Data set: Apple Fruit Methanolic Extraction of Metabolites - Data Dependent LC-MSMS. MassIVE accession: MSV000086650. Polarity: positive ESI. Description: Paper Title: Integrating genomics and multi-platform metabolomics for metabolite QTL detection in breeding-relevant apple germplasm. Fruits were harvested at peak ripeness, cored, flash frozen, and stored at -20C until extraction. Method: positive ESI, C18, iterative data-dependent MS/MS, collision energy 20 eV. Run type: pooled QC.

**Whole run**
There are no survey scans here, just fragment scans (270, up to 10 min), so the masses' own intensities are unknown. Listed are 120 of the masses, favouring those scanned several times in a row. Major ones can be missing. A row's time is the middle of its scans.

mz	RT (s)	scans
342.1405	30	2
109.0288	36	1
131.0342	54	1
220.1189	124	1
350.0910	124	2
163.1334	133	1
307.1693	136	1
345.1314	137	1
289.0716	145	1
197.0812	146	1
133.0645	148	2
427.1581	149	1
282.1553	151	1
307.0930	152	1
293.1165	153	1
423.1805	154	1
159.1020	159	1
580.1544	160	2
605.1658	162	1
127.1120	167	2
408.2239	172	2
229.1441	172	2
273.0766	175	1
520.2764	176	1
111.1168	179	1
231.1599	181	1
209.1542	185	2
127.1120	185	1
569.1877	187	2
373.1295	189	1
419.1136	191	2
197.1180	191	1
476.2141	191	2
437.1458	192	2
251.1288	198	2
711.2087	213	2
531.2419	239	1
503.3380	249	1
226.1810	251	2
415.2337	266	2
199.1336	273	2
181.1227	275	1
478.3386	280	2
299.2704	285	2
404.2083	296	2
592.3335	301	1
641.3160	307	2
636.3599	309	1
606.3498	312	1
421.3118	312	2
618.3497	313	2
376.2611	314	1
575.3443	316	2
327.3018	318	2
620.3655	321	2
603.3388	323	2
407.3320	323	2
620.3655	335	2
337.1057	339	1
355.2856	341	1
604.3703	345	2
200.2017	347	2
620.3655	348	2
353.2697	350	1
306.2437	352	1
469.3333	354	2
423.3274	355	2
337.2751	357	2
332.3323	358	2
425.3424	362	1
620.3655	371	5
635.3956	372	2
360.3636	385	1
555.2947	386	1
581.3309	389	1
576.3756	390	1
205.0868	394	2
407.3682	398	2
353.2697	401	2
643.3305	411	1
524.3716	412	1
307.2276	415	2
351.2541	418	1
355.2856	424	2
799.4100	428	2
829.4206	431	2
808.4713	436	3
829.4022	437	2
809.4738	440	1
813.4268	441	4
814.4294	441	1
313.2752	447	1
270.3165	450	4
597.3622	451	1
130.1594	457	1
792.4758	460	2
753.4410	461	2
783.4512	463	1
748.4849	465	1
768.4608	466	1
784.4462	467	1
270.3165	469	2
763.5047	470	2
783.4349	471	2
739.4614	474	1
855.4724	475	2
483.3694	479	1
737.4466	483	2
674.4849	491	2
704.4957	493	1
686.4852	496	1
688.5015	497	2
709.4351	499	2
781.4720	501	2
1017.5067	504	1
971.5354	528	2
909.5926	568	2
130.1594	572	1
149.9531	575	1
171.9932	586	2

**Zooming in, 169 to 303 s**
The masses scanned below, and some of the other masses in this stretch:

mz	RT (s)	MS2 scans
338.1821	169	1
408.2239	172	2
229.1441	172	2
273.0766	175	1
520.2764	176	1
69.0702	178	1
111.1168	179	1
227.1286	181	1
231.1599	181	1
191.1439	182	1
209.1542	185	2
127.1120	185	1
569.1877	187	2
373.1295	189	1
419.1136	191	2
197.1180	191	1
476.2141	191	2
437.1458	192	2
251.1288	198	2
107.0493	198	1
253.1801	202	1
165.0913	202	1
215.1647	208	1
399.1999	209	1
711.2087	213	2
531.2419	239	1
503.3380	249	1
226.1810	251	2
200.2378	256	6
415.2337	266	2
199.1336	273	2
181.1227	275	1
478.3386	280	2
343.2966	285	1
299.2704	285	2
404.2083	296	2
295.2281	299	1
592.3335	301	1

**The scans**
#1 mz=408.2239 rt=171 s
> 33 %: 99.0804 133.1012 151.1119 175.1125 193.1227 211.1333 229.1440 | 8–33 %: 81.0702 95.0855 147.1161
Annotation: Peaks explained: 229.1440 C12H21O4+, 211.1333 C12H19O3+, 133.1012 C10H13+, 99.0804 C6H11O+. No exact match. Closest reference: 12:4+3O fatty acyl hexoside, O=C(O)CC1CCC(=O)C1CC=CCCOC1OC(CO)C(O)C(O)C1O ([M+NH4]+ 406.2072), shifted by +2.0157 (+H2). That gives C18H30O9 ([M+NH4]+). The link is tentative.

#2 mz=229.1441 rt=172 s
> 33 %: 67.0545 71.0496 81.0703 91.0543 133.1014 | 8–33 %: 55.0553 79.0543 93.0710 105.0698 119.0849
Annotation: Peaks explained: 91.0543 C7H7+, 81.0703 C6H9+, 71.0496 C4H7O+, 67.0545 C5H7+. Ion formula C12H21O4+; adduct and structure open.

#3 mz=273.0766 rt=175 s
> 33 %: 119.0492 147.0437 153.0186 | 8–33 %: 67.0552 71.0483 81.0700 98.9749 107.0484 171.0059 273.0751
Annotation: Peaks explained: 153.0186 C7H5O4+, 147.0437 C9H7O2+, 119.0492 C8H7O+. Ion formula C15H13O5+; adduct and structure open.
Possible structures for C15H12O5 [M+H]+ (probability):
  naringenin, O=C1CC(c2ccc(O)cc2)Oc2cc(O)cc(O)c21: 25%
  Naringenin chalcone, O=C(C=Cc1ccc(O)cc1)c1c(O)cc(O)cc1O: 20%
  something else: 55%

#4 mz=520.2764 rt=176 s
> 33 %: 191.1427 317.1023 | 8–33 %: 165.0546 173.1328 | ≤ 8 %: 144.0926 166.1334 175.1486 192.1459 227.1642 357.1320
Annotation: Tentative composition C24H42NO11+.
Possible structures for C24H38O11 [M+NH4]+ (probability):
  Eriojaposide A, CC1=CC(=O)CC(C)(C)C1C=CC(C)OC1OC(COC2OCC(O)C(O)C2O)C(O)C(O)C1O: 21%
  CC1=CC(=O)CC(C)(C)C1C=CC(C)OC1OC(COC2OC(CO)C(O)C2O)C(O)C(O)C1O: 8%
  CC1=CC(=O)CC(C)(C)C1C=CC(C)OC1OC(CO)C(O)C(O)C1OC1OCC(O)(CO)C1O: 5%
  CC(=O)C=CC1=C(C)C(OC2OC(COC3OCC(O)C(O)C3O)C(O)C(O)C2O)CCC1(C)C: 5%
  3-Oxo-alpha-ionol 9-[apiosyl-(1->6)-glucoside], CC1=CC(=O)CC(C)(C)C1C=CC(C)OC1OC(COC2OCC(O)(CO)C2O)C(O)C(O)C1O: 5%
  something else: 56%

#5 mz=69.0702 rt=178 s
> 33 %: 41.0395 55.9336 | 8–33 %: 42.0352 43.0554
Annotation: Losses from the precursor: C2H4 to 41.0395. Ion formula C5H9+; adduct and structure open.

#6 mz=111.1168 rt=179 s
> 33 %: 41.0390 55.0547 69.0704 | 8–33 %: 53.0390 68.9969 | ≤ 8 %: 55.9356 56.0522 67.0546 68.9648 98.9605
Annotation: Ion formula C8H15+; adduct and structure open.

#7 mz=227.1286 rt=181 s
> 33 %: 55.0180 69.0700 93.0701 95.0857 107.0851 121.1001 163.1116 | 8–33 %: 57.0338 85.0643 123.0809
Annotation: Peaks explained: 107.0851 C8H11+, 69.0700 C5H9+, 55.0180 C3H3O+. Likely formula C12H18O4 ([M+H]+, ion C12H19O4+).

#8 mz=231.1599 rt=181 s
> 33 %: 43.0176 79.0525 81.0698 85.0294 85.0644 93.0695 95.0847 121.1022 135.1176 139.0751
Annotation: Ion formula C12H23O4+; adduct and structure open.
Possible structures for C12H22O4 [M+H]+ (probability):
  Dodecanedioic acid, O=C(O)CCCCCCCCCCC(=O)O: 7%
  methyl 9-hydroxy-9-(oxiran-2-yl)nonanoate, COC(=O)CCCCCCCC(O)C1CO1: 4%
  something else: 89%

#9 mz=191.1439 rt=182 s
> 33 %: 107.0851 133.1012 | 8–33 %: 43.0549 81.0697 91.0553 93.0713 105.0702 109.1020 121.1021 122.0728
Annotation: Ion formula C13H19O+; adduct and structure open.

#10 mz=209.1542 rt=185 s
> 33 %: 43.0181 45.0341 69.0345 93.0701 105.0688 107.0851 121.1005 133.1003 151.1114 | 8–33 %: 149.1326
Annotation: Fragment formulas: 151.1114 C10H15O+, 121.1005 C9H13+, 45.0341 C2H5O+. Ion formula C13H21O2+; adduct and structure open.

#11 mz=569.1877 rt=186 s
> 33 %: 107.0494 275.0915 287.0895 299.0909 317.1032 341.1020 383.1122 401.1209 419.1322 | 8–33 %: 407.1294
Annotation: Fragments: 341.1020 C19H17O6+, 317.1032 C17H17O6+, 275.0915 C15H15O5+. [M+H]+ of C26H32O14; a weak lead is O=C(CCc1ccc(O)cc1)c1c(O)cc(O)cc1OC1OC(CO)C(O)C(O)C1OC1OCC(O)C(O)C1O or something close to it.

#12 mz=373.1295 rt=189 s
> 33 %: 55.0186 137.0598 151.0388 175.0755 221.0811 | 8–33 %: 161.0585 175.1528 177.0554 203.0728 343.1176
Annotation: Losses from the precursor: CH2O to 343.1176. Likely formula C20H20O7 ([M+H]+, ion C20H21O7+).
Possible structures for C20H20O7 [M+H]+ (probability):
  COc1cc(C2OC(=O)C3C(c4ccc(O)c(OC)c4)OCC23)ccc1O: 15%
  something else: 85%

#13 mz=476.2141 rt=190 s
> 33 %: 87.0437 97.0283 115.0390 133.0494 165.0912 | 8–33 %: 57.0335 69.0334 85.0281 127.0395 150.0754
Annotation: Fragment formulas: 133.0494 C5H9O4+, 115.0390 C5H7O3+. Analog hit: Darendoside A | OCC1OC(OCCc2ccc(O)cc2)C(OC2OCC(O)(CO)C2O)C(O)C1O | [M+NH4]+ | delta +26.0157 | +C2H2. Formula C21H30O11, [M+NH4]+. The formula is firmer than the structure.

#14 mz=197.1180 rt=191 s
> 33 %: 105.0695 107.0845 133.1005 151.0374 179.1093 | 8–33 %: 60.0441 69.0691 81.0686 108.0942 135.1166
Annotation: Losses from the precursor: CH2O2 + H2O to 133.1005. [M+H]+ of C11H16O3; best candidate, uncertain: Loliolide, CC1(C)CC(O)CC2(C)OC(=O)C=C12.

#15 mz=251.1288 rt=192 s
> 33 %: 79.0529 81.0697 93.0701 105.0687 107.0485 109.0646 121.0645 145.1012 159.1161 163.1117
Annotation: Fragment formulas: 163.1117 C11H15O+, 145.1012 C11H13+, 121.0645 C8H9O+, 109.0646 C7H9O+, 93.0701 C7H9+, 81.0697 C6H9+. Ion formula C14H19O4+; adduct and structure open.

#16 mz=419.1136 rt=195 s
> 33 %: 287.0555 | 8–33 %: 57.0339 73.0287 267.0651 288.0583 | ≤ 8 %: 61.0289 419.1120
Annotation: Fragments with one fitting formula: 73.0287 C3H5O2+, 57.0339 C3H5O+. Formula candidates: C24H19O7+ 0.42; C16H23N2O9S+ 0.10.

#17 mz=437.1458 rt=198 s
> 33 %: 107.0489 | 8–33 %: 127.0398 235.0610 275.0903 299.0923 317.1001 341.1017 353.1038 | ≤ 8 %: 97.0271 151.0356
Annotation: Losses from the precursor: C6H10O5 to 275.0903. [M+H]+ of C21H24O10; a weak lead is Nothofagin, O=C(CCc1ccc(O)cc1)c1c(O)cc(O)c(C2OC(CO)C(O)C(O)C2O)c1O or something close to it. Class: Linear 1,3-diarylpropanoids.
Possible structures for C21H24O10 [M+H]+ (probability):
  Nothofagin, O=C(CCc1ccc(O)cc1)c1c(O)cc(O)c(C2OC(CO)C(O)C(O)C2O)c1O: 22%
  Phloridzin, O=C(CCc1ccc(O)cc1)c1c(O)cc(O)cc1OC1OC(CO)C(O)C(O)C1O: 3%
  something else: 75%

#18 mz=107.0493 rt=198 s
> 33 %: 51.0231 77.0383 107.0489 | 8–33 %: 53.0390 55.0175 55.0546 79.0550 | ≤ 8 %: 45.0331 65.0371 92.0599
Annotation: Fragments: 77.0383 C6H5+, 55.0175 C3H3O+, 51.0231 C4H3+. Ion formula C7H7O+; adduct and structure open.

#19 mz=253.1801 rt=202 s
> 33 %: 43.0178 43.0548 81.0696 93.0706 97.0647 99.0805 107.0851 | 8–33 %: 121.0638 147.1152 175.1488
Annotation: Fragments: 99.0805 C6H11O+, 43.0178 C2H3O+. Ion formula C15H25O3+; adduct and structure open.

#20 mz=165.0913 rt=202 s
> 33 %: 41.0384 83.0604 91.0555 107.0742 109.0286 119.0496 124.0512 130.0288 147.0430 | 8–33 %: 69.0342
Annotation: Losses from the precursor: C2H6O to 119.0496, C4H8 to 109.0286. Likely formula C10H12O2 ([M+H]+, ion C10H13O2+).
Possible structures for C10H12O2 [M+H]+ (probability):
  4-Isopropylbenzoic acid, CC(C)c1ccc(C(=O)O)cc1: 21%
  something else: 79%

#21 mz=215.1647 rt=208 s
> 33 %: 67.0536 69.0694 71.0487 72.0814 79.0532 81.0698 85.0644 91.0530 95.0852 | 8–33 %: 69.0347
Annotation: Assigned ions: 81.0698 C6H9+, 69.0694 C5H9+. Ion formula C12H23O3+; adduct and structure open.
Possible structures for C12H22O3 [M+H]+ (probability):
  CCCCCCC1CC(OC(C)=O)CO1: 32%
  8-(3-ethyloxiran-2-yl)octanoic acid, CCC1OC1CCCCCCCC(=O)O: 4%
  something else: 64%

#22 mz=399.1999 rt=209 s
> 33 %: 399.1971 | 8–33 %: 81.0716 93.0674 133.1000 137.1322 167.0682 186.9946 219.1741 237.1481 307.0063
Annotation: Tentative composition C18H32NaO8+. This spectrum alone may not be enough to confirm it.

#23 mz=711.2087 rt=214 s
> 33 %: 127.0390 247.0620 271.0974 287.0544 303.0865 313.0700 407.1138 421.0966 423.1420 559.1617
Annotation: Formula candidates: C32H40O16P+ 0.14.

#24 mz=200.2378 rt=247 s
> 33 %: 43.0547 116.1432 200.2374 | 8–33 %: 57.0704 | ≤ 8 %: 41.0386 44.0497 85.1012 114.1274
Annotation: Ion formula C13H30N+; adduct and structure open.

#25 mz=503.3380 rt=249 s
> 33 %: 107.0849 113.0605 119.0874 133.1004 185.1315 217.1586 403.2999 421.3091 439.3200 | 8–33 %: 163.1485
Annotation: Ion formula C30H47O6+; adduct and structure open.

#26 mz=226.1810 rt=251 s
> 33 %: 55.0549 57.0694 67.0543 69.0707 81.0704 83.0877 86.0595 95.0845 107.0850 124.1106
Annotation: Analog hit: Azacyclotridecan-2-one | O=C1CCCCCCCCCCCN1 | [M+H]+ | delta +27.9949 | +CO. Ion C13H24NO2+, neutral C13H23NO2. The formula is firmer than the structure.

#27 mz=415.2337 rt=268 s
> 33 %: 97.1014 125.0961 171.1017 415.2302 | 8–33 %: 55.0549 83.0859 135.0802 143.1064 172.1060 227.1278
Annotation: Peaks explained: 171.1017 C9H15O3+, 125.0961 C8H13O+. Ion formula C21H35O8+; adduct and structure open.

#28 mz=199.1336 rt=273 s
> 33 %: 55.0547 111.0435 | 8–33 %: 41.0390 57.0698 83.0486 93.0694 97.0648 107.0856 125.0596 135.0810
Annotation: Ion formula C11H19O3+; adduct and structure open. A better scan would help confirm this.

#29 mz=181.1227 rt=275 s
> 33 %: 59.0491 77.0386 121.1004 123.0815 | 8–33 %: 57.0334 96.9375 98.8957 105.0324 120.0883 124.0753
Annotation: Losses from the precursor: C2H4O2 to 121.1004. Assigned ions: 123.0815 C8H11O+, 77.0386 C6H5+, 59.0491 C3H7O+, 57.0334 C3H5O+. Likely formula C11H16O2 ([M+H]+, ion C11H17O2+).

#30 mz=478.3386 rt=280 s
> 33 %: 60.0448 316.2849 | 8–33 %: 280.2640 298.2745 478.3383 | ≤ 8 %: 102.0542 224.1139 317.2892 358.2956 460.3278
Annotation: Losses from the precursor: C6H10O5 to 316.2849, C6H12O6 to 298.2745. Assigned product ions: 316.2849 C18H38NO3+, 60.0448 C2H6NO+. A weak lead: HexCer 18:0;O2, C24H47NO8, [M+H]+.

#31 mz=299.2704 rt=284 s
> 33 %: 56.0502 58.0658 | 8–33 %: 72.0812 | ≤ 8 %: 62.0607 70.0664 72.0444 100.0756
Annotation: Fragments: 72.0812 C4H10N+, 62.0607 C2H8NO+, 58.0658 C3H8N+, 56.0502 C3H6N+. Tentative composition C17H35N2O2+.

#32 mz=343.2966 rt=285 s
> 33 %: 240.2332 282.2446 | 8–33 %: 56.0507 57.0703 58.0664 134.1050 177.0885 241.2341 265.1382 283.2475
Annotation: Ion formula C19H39N2O3+; adduct and structure open.

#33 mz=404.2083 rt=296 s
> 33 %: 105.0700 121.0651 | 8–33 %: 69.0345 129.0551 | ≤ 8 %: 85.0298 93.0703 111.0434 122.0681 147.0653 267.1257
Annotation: Assigned product ions: 121.0651 C8H9O+, 105.0700 C8H9+. Likely formula C22H26O6 ([M+NH4]+, ion C22H30NO6+).
Possible structures for C22H26O6 [M+NH4]+ (probability):
  Cc1ccc(C2OC3COC(c4ccc(C)cc4)OC3C(C(O)CO)O2)cc1: 29%
  Cc1ccc(C2OCC(C(O)C(O)C3COC(c4ccc(C)cc4)O3)O2)cc1: 9%
  Cc1ccccc1C1OC2COC(c3ccccc3C)OC2C(C(O)CO)O1: 4%
  Cc1ccc(C2OCC(C3OC(c4ccc(C)cc4)OC3C(O)CO)O2)cc1: 3%
  something else: 55%

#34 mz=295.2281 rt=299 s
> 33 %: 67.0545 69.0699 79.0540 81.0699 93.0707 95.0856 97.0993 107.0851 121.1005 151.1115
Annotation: Likely formula C18H30O3 ([M+H]+, ion C18H31O3+).

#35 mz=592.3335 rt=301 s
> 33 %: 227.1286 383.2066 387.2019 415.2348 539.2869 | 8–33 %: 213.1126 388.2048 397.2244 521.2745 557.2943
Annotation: Losses from the precursor: H2O + NH3 to 557.2943.

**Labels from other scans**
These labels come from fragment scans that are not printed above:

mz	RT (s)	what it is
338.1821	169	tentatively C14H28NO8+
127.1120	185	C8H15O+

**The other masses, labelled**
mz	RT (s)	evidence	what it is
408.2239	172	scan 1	probably C18H30O9 [M+NH4]+
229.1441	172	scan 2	C12H21O4+
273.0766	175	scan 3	C15H13O5+
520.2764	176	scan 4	tentatively C24H42NO11+
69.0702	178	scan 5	probably C5H9+
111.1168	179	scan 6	C8H15+
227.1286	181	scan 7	probably C12H18O4 [M+H]+
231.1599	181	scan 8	C12H23O4+
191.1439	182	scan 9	C13H19O+
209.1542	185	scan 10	C13H21O2+
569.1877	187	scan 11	tentatively O=C(CCc1ccc(O)cc1)c1c(O)cc(O)cc1OC1OC(CO)C(O)C(O)C1OC1OCC(O)C(O)C1O or an isomer, C26H32O14 [M+H]+
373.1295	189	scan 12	probably C20H20O7 [M+H]+
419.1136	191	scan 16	unlabelled
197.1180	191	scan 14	tentatively Loliolide, C11H16O3 [M+H]+
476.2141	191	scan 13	probably C21H30O11 [M+NH4]+
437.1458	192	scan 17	tentatively Nothofagin or an isomer, C21H24O10 [M+H]+
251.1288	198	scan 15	C14H19O4+
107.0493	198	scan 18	C7H7O+
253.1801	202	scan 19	C15H25O3+
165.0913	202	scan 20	probably C10H12O2 [M+H]+
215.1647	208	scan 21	C12H23O3+
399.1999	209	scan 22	tentatively C18H32NaO8+
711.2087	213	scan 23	unlabelled
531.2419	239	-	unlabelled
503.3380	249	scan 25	C30H47O6+
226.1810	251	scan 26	probably C13H23NO2 [M+H]+
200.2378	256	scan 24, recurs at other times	C13H30N+ (perhaps background, or a peak's tail)
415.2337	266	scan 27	C21H35O8+
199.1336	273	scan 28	probably C11H19O3+
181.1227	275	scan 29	probably C11H16O2 [M+H]+
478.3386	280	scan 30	tentatively HexCer 18:0;O2, C24H47NO8 [M+H]+
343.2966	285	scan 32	C19H39N2O3+
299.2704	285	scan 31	tentatively C17H35N2O2+
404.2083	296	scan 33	probably C22H26O6 [M+NH4]+
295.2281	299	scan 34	probably C18H30O3 [M+H]+
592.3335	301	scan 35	unlabelled